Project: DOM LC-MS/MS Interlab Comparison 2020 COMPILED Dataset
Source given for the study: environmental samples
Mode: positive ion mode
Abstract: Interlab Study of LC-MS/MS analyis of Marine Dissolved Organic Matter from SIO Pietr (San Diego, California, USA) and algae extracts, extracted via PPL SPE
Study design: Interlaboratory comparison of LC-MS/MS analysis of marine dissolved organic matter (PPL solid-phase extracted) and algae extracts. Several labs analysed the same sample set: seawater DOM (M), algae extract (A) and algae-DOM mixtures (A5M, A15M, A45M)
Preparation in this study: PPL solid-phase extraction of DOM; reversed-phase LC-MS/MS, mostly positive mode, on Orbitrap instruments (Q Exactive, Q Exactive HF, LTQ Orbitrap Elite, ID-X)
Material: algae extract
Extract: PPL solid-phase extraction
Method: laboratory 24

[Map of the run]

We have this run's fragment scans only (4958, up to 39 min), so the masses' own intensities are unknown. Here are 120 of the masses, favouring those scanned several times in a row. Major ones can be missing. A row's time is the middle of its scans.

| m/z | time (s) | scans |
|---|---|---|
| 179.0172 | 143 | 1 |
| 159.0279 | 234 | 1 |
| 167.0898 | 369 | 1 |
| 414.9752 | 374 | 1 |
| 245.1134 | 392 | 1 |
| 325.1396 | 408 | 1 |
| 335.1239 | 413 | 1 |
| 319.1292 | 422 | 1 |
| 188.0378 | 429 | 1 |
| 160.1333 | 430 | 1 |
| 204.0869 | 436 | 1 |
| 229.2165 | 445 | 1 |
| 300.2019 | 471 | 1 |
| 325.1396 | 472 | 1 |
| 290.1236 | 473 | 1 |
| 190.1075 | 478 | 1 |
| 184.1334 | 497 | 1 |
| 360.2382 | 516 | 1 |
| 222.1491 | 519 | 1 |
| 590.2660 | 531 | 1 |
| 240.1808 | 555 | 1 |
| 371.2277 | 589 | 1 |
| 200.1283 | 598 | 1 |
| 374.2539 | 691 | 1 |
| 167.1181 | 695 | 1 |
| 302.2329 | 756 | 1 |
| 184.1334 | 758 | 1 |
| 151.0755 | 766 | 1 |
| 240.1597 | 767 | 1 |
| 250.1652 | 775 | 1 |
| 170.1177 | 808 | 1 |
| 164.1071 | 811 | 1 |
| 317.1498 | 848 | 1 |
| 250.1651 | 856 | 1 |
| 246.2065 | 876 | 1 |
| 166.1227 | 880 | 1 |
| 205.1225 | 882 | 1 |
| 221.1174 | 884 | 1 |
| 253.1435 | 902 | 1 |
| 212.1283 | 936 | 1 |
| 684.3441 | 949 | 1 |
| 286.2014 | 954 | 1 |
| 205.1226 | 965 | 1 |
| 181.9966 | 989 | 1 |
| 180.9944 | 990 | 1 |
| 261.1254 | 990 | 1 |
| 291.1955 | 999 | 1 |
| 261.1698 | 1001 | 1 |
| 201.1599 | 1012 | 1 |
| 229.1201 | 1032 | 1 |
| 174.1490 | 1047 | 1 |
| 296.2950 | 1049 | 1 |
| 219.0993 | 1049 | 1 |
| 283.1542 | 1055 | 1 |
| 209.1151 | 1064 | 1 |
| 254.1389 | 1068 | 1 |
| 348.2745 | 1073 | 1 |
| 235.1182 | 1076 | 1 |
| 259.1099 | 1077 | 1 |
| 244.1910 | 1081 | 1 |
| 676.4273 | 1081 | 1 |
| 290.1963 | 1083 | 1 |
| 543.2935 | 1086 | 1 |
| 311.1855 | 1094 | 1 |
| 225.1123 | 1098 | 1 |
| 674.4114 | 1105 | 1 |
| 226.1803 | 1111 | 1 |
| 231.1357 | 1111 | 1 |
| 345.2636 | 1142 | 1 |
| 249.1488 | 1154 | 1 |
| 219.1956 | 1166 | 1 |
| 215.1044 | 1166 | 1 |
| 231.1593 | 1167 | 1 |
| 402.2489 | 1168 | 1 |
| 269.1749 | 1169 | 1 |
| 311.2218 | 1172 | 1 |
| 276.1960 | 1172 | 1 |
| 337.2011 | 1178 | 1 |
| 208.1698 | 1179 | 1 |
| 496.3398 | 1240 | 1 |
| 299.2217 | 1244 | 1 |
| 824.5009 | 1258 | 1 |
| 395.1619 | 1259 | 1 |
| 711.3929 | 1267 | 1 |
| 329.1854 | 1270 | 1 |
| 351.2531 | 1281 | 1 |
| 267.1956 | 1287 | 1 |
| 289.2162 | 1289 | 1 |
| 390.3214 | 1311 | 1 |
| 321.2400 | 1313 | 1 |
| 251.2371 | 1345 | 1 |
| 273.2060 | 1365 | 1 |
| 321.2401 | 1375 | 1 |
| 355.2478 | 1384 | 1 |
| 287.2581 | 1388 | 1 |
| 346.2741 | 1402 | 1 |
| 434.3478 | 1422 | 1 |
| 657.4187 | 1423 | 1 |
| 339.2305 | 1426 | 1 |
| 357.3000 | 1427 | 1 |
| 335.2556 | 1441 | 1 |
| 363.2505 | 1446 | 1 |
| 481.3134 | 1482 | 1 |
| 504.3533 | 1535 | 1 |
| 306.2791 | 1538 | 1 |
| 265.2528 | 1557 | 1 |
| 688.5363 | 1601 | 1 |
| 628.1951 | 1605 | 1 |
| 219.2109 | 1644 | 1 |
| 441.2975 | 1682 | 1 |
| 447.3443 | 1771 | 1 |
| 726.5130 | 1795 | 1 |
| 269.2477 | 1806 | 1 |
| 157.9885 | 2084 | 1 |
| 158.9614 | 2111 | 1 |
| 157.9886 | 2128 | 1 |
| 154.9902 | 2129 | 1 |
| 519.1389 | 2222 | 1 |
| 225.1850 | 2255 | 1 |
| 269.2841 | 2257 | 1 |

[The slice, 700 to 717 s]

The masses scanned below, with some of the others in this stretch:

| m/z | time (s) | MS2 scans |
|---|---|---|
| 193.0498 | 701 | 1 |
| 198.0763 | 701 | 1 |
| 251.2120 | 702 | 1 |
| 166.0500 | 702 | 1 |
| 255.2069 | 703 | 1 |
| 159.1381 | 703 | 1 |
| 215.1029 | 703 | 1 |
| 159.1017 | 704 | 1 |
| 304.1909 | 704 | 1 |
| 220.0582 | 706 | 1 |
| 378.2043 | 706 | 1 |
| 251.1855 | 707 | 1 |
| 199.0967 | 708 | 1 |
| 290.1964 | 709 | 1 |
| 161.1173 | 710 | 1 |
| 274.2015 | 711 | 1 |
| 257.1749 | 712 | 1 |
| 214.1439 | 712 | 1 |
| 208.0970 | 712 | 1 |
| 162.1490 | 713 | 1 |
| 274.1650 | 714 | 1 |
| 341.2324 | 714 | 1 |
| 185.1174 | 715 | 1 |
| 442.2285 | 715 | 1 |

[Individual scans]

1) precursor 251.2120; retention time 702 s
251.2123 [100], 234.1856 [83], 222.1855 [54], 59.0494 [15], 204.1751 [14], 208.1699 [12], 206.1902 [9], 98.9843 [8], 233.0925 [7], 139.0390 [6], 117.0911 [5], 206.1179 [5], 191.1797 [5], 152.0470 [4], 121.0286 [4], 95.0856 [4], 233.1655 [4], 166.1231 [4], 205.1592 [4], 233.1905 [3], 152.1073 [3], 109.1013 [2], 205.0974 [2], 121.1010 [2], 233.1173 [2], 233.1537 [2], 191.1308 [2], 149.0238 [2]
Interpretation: The ion is C15H27N2O+. (p = 0.95).
Assigned peaks: 251.2123: precursor; 234.1856: C15H24NO+ loss of NH3; 222.1855: C14H24NO+ loss of CH3N; 208.1699: C13H22NO+ loss of C2H5N; 206.1902: C14H24N+ loss of CH3NO; 205.1592: C14H21O+ loss of CH6N2; 204.1751: C14H22N+ loss of CH5NO; 191.1797: C14H23+ loss of CH4N2O; 166.1231: C10H16NO+ loss of C5H11N; 95.0856: C7H11+; 59.0494: C3H7O+

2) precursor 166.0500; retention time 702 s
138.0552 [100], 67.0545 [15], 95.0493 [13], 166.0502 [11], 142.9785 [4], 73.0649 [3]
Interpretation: The ion is C8H8NO3+. (p = 0.99).
Assigned peaks: 166.0502: precursor; 138.0552: C7H8NO2+ loss of CO; 95.0493: C6H7O+ loss of C2HNO2; 67.0545: C5H7+ loss of C3HNO3

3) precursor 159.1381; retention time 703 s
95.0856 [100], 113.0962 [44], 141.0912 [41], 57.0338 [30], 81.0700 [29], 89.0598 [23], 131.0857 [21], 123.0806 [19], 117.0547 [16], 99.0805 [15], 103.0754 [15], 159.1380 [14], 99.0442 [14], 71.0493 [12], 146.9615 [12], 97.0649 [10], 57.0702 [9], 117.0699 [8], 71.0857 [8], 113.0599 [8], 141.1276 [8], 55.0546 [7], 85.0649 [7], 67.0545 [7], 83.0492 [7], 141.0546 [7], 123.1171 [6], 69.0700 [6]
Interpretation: C9H19O2+; most likely C9H18O2 as [M+H]+. No structure assigned. (p = 0.98).
Structure candidates for C9H18O2 [M+H]+, most likely first: 3% 7-methyloctanoic acid, CC(C)CCCCCC(=O)O; 3% Perlargonic acid, CCCCCCCCC(=O)O; 3% 6-methyloctanoic acid, CCC(C)CCCCC(=O)O; 3% 4-Methyl-octanoic Acid, CCCCC(C)CCC(=O)O; 88% other
Assigned peaks: 159.1380: precursor; 141.1276: C9H17O+ loss of H2O; 123.1171: C9H15+ loss of 2 H2O; 113.0962: C7H13O+ loss of C2H6O; 103.0754: C5H11O2+ loss of C4H8; 99.0805: C6H11O+ loss of C3H8O; 97.0649: C6H9O+; 95.0856: C7H11+; 85.0649: C5H9O+ loss of C4H10O; 83.0492: C5H7O+; 81.0700: C6H9+; 71.0857: C5H11+ loss of C4H8O2; 71.0493: C4H7O+ loss of C5H12O; 69.0700: C5H9+ loss of C4H10O2; 67.0545: C5H7+; 57.0702: C4H9+; 57.0338: C3H5O+; 55.0546: C4H7+

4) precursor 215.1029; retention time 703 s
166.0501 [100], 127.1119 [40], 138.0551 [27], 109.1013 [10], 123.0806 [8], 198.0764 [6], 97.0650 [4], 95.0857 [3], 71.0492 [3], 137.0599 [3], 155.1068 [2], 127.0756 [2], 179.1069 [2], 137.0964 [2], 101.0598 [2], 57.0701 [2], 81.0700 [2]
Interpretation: C9H15N2O4+; most likely C9H11NO4 as [M+NH4]+. No structure assigned. (p = 0.98).
Assigned peaks: 198.0764: C9H12NO4+ loss of NH3; 166.0501: C8H8NO3+; 138.0551: C7H8NO2+ loss of C2H7NO2; 127.1119: C8H15O+ loss of CN2O3; 123.0806: C8H11O+ loss of CH4N2O3; 109.1013: C8H13+

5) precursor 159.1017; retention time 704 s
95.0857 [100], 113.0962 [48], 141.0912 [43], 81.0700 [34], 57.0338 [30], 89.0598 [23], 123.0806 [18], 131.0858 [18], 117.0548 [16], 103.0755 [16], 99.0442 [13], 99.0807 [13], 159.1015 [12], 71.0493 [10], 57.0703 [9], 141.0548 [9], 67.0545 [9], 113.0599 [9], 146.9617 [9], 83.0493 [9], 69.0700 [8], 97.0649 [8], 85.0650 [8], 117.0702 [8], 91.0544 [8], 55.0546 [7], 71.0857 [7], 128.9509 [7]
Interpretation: C8H15O3+; most likely C8H14O3 as [M+H]+. No structure assigned. (p = 0.99).
Assigned peaks: 159.1015: precursor; 141.0912: C8H13O2+ loss of H2O; 123.0806: C8H11O+ loss of 2 H2O; 117.0548: C5H9O3+ loss of C3H6; 113.0962: C7H13O+ loss of CH2O2; 113.0599: C6H9O2+ loss of C2H6O; 103.0755: C5H11O2+ loss of C3H4O; 99.0807: C6H11O+ loss of C2H4O2; 99.0442: C5H7O2+ loss of C3H8O; 97.0649: C6H9O+ loss of C2H6O2; 95.0857: C7H11+ loss of CH2O2 + H2O; 91.0544: C7H7+; 89.0598: C4H9O2+ loss of C4H6O; 85.0650: C5H9O+ loss of C3H6O2; 83.0493: C5H7O+ loss of C3H8O2; 81.0700: C6H9+ loss of C2H6O3; 71.0857: C5H11+ loss of C3H4O3; 71.0493: C4H7O+ loss of C4H8O2; 69.0700: C5H9+ loss of C3H6O3; 67.0545: C5H7+ loss of C3H8O3; 57.0703: C4H9+; 57.0338: C3H5O+; 55.0546: C4H7+

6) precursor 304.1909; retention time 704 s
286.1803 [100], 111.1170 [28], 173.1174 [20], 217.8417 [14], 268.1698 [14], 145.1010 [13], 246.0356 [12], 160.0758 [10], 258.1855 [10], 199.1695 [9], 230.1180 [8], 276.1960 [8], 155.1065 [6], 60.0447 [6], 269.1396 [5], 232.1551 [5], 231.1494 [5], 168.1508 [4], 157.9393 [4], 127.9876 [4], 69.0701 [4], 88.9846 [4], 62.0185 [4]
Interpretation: The ion is C18H26NO3+. (p = 0.98).
Assigned peaks: 286.1803: C18H24NO2+ loss of H2O; 276.1960: C17H26NO2+ loss of CO; 268.1698: C18H22NO+ loss of 2 H2O; 258.1855: C17H24NO+ loss of CH2O2; 230.1180: C14H16NO2+ loss of C4H10O; 199.1695: C12H23O2+; 173.1174: C9H17O3+; 160.0758: C10H10NO+; 155.1065: C9H15O2+; 145.1010: C11H13+; 111.1170: C8H15+; 60.0447: C2H6NO+

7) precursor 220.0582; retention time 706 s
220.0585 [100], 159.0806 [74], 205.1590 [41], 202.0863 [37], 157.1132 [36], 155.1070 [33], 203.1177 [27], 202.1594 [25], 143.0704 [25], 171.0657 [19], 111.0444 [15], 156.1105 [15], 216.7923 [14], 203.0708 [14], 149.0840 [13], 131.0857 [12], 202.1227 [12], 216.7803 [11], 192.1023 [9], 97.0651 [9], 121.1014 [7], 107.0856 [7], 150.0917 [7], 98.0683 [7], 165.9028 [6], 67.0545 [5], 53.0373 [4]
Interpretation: Appears at about the same time as scan 4, and the two masses fit one molecule, C9H11NO4, as [M+NH4]+ there and [M+Na]+ here. So this ion is probably C9H11NNaO4+.

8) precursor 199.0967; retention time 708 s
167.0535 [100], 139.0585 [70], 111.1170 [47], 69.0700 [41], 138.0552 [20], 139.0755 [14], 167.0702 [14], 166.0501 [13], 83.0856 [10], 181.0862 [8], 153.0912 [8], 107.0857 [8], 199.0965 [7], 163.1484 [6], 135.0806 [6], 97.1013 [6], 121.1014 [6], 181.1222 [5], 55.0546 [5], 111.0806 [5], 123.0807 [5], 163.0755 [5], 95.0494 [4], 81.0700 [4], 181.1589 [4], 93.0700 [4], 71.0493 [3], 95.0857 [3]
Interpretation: C10H15O4+; most likely C10H14O4 as [M+H]+. No structure assigned. Some main peaks are unassigned, so the spectrum may be mixed.

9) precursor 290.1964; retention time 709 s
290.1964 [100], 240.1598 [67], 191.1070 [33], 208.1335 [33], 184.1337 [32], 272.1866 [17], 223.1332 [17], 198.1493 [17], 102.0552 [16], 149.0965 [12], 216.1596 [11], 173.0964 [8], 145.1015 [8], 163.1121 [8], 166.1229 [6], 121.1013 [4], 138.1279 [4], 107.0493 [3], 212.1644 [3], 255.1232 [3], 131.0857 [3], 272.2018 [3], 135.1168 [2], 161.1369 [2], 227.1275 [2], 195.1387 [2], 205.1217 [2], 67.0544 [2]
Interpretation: C14H28NO5+; most likely C14H27NO5 as [M+H]+. No structure assigned. (p = 0.88).
Assigned peaks: 290.1964: precursor; 272.1866: C14H26NO4+ loss of H2O; 240.1598: C13H22NO3+; 223.1332: C13H19O3+; 216.1596: C11H22NO3+ loss of C3H6O2; 212.1644: C12H22NO2+ loss of C2H6O3; 208.1335: C12H18NO2+; 198.1493: C11H20NO2+ loss of C3H8O3; 191.1070: C12H15O2+; 184.1337: C10H18NO2+; 173.0964: C12H13O+; 163.1121: C11H15O+; 149.0965: C10H13O+; 145.1015: C11H13+; 138.1279: C9H16N+; 107.0493: C7H7O+; 102.0552: C4H8NO2+

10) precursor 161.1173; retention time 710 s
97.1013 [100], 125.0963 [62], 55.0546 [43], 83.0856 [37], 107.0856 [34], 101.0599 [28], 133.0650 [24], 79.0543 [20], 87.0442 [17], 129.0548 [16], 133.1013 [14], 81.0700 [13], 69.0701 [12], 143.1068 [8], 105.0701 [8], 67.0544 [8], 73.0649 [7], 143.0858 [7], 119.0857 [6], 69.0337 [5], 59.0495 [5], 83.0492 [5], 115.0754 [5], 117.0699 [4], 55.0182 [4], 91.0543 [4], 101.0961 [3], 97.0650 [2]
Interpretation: C8H17O3+; most likely C8H16O3 as [M+H]+. No structure assigned. (p = 0.98).
Structure candidates for C8H16O3 [M+H]+, most likely first: 32% 8-Hydroxyoctanoic acid, O=C(O)CCCCCCCO; 6% 7-Hydroxyoctanoic acid, CC(O)CCCCCC(=O)O; 5% 3-Hydroxyoctanoic acid, CCCCCC(O)CC(=O)O; 57% other
Assigned peaks: 143.1068: C8H15O2+ loss of H2O; 125.0963: C8H13O+ loss of 2 H2O; 115.0754: C6H11O2+ loss of C2H6O; 107.0856: C8H11+ loss of 3 H2O; 101.0599: C5H9O2+ loss of C3H8O; 97.1013: C7H13+ loss of CH2O2 + H2O; 87.0442: C4H7O2+ loss of C4H10O; 83.0856: C6H11+ loss of C2H6O3; 83.0492: C5H7O+; 81.0700: C6H9+; 79.0543: C6H7+; 73.0649: C4H9O+ loss of C4H8O2; 69.0701: C5H9+ loss of C3H8O3; 69.0337: C4H5O+; 67.0544: C5H7+; 59.0495: C3H7O+; 55.0546: C4H7+

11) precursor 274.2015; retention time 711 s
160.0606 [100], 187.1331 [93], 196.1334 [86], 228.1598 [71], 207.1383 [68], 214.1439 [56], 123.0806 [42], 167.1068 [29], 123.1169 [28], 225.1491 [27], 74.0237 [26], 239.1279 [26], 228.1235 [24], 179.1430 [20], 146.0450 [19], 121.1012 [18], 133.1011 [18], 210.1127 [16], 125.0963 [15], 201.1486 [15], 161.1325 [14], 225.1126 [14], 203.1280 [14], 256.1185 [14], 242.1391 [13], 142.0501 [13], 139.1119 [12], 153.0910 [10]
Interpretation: Ion formula probably C14H28NO4+. (p = 0.77).
Assigned peaks: 228.1598: C12H22NO3+ loss of C2H6O; 225.1491: C13H21O3+; 214.1439: C11H20NO3+ loss of C3H8O; 207.1383: C13H19O2+; 203.1280: C10H19O4+ loss of C4H9N; 201.1486: C11H21O3+ loss of C3H7NO; 196.1334: C11H18NO2+; 187.1331: C10H19O3+ loss of C4H9NO; 179.1430: C12H19O+; 161.1325: C12H17+; 160.0606: C6H10NO4+; 139.1119: C9H15O+; 133.1011: C10H13+; 125.0963: C8H13O+; 123.1169: C9H15+; 123.0806: C8H11O+

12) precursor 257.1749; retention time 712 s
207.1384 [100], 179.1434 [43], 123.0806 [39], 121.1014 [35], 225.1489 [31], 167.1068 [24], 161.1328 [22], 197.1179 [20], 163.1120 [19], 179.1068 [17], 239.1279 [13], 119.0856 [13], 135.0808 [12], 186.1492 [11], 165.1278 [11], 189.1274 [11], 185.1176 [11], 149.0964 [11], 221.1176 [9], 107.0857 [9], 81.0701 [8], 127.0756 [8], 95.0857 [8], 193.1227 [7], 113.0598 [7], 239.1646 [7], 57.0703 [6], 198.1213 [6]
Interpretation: The ion is C14H25O4+. (p = 0.97).
Assigned peaks: 239.1646: C14H23O3+ loss of H2O; 225.1489: C13H21O3+ loss of CH4O; 207.1384: C13H19O2+; 197.1179: C11H17O3+ loss of C3H8O; 193.1227: C12H17O2+; 189.1274: C13H17O+; 185.1176: C10H17O3+ loss of C4H8O; 179.1434: C12H19O+ loss of C2H6O3; 179.1068: C11H15O2+; 167.1068: C10H15O2+ loss of C4H10O2; 165.1278: C11H17O+ loss of C3H8O3; 163.1120: C11H15O+; 161.1328: C12H17+; 135.0808: C9H11O+; 127.0756: C7H11O2+; 123.0806: C8H11O+; 119.0856: C9H11+; 113.0598: C6H9O2+; 107.0857: C8H11+; 95.0857: C7H11+; 81.0701: C6H9+; 57.0703: C4H9+

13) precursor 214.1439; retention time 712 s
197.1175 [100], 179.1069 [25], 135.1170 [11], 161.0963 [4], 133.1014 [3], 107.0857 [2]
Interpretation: The ion is C11H20NO3+. (p = 1.00).
Assigned peaks: 197.1175: C11H17O3+ loss of NH3; 179.1069: C11H15O2+ loss of H2O + NH3; 161.0963: C11H13O+ loss of 2 H2O + NH3; 135.1170: C10H15+ loss of CH5NO3

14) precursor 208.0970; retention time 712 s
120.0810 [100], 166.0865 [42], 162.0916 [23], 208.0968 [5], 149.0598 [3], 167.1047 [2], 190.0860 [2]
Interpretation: Putatively N-acetylphenylalanine (C11H13NO3, [M+H]+): CC(=O)NC(Cc1ccccc1)C(=O)O. Class: Organic acids and derivatives / Carboxylic acids and derivatives.
Assigned peaks: 208.0968: precursor; 166.0865: C9H12NO2+ loss of C2H2O; 162.0916: C10H12NO+ loss of CH2O2; 149.0598: C9H9O2+ loss of C2H5NO; 120.0810: C8H10N+ phenylalanine immonium

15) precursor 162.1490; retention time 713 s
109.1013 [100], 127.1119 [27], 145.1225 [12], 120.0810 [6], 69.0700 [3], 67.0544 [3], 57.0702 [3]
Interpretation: C8H20NO2+; most likely C8H16O2 as [M+NH4]+. No structure assigned. (p = 0.96).
Assigned peaks: 145.1225: C8H17O2+ loss of NH3; 127.1119: C8H15O+ loss of H2O + NH3; 109.1013: C8H13+ loss of 2 H2O + NH3

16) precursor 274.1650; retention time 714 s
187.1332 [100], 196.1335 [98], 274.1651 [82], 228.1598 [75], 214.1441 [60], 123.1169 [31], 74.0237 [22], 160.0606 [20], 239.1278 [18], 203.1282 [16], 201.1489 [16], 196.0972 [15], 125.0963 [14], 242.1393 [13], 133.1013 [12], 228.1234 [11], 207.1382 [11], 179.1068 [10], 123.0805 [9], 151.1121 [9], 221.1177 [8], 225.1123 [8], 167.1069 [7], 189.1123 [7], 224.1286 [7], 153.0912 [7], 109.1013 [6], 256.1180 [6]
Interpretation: C13H24NO5+; most likely C13H23NO5 as [M+H]+. No structure assigned. (p = 0.96).
Assigned peaks: 274.1651: precursor; 242.1393: C12H20NO4+ loss of CH4O; 239.1278: C13H19O4+ loss of H2O + NH3; 228.1598: C12H22NO3+ loss of CH2O2; 228.1234: C11H18NO4+ loss of C2H6O; 225.1123: C12H17O4+; 224.1286: C12H18NO3+; 221.1177: C13H17O3+ loss of 2 H2O + NH3; 214.1441: C11H20NO3+ loss of C2H4O2; 203.1282: C10H19O4+ loss of C3H5NO; 201.1489: C11H21O3+ loss of C2H3NO2; 196.1335: C11H18NO2+ loss of C2H6O3; 196.0972: C10H14NO3+; 189.1123: C9H17O4+ loss of C4H7NO; 187.1332: C10H19O3+ loss of C3H5NO2; 179.1068: C11H15O2+; 167.1069: C10H15O2+; 160.0606: C6H10NO4+; 153.0912: C9H13O2+; 151.1121: C10H15O+; 133.1013: C10H13+; 125.0963: C8H13O+; 123.1169: C9H15+; 123.0805: C8H11O+; 109.1013: C8H13+; 74.0237: C2H4NO2+

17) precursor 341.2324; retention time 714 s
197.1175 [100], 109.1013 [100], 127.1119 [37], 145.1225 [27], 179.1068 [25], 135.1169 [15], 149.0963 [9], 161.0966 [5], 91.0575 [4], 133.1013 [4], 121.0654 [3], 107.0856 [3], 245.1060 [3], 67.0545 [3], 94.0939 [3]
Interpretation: The ion is C19H33O5+. (p = 0.98).
Assigned peaks: 197.1175: C11H17O3+; 179.1068: C11H15O2+; 161.0966: C11H13O+; 149.0963: C10H13O+; 145.1225: C8H17O2+; 135.1169: C10H15+; 127.1119: C8H15O+; 109.1013: C8H13+

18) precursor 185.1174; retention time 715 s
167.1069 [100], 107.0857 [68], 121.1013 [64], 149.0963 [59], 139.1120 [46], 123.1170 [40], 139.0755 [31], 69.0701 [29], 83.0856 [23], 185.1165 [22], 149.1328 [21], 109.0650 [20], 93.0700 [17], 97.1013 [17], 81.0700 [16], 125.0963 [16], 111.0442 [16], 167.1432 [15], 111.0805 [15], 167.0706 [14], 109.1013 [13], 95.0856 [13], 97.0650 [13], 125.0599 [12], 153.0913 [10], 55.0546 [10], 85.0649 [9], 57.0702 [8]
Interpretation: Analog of Loliolide (CC1(C)CC(O)CC2(C)OC(=O)C=C12); mass difference -12.0000, -C. 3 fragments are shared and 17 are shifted. Likely C10H16O3, observed as [M+H]+. The formula is firmer than the structure.
Assigned peaks: 185.1165: precursor; 167.1069: C10H15O2+ loss of H2O; 149.0963: C10H13O+ loss of 2 H2O; 139.1120: C9H15O+ loss of CH2O2; 139.0755: C8H11O2+ loss of C2H6O; 125.0963: C8H13O+ loss of C2H4O2; 125.0599: C7H9O2+ loss of C3H8O; 123.1170: C9H15+ loss of CH2O3; 111.0805: C7H11O+ loss of C3H6O2; 111.0442: C6H7O2+ loss of C4H10O; 109.1013: C8H13+ loss of C2H4O3; 109.0650: C7H9O+ loss of C3H8O2; 107.0857: C8H11+ loss of C2H6O3; 97.1013: C7H13+ loss of C3H4O3; 97.0650: C6H9O+ loss of C4H8O2; 95.0856: C7H11+ loss of C3H6O3; 93.0700: C7H9+ loss of C3H8O3; 83.0856: C6H11+; 81.0700: C6H9+; 69.0701: C5H9+

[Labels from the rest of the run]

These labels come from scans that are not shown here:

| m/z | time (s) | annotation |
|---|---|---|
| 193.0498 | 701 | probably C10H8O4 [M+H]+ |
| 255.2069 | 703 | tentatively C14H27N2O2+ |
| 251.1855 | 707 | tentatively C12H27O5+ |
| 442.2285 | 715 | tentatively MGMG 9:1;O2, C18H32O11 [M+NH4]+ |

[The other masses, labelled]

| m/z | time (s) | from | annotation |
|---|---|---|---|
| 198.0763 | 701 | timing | probably [M+H]+ of the molecule that gives 215.1029 (C9H11NO4) |
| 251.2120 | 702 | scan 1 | C15H27N2O+ |
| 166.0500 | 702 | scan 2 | C8H8NO3+ |
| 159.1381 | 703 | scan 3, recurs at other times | probably C9H18O2 [M+H]+ (perhaps background, or a peak's tail) |
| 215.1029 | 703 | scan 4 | probably C9H11NO4 [M+NH4]+ |
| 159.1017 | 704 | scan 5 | probably C8H14O3 [M+H]+ |
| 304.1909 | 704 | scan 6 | C18H26NO3+ |
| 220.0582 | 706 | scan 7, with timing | probably [M+Na]+ of the molecule that gives 215.1029 (C9H11NO4) |
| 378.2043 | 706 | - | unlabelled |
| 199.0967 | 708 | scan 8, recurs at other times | probably C10H14O4 [M+H]+ (the spectrum may be mixed) (perhaps background, or a peak's tail) |
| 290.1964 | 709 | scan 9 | probably C14H27NO5 [M+H]+ |
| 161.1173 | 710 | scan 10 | probably C8H16O3 [M+H]+ |
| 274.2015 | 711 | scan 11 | tentatively C14H28NO4+ |
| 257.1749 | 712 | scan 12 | C14H25O4+ |
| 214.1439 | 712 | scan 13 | C11H20NO3+ |
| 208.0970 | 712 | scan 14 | putatively N-acetylphenylalanine, C11H13NO3 [M+H]+ |
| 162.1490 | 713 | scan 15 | probably C8H16O2 [M+NH4]+ |
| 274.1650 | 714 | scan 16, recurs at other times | probably C13H23NO5 [M+H]+ (perhaps background, or a peak's tail) |
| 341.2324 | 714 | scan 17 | C19H33O5+ |
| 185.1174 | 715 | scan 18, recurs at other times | probably C10H16O3 [M+H]+ (perhaps background, or a peak's tail) |

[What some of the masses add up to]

- At 703 s, 3 masses probably come from one molecule, C9H11NO4: 215.1029 [M+NH4]+, 198.0763 [M+H]+ and 220.0582 [M+Na]+.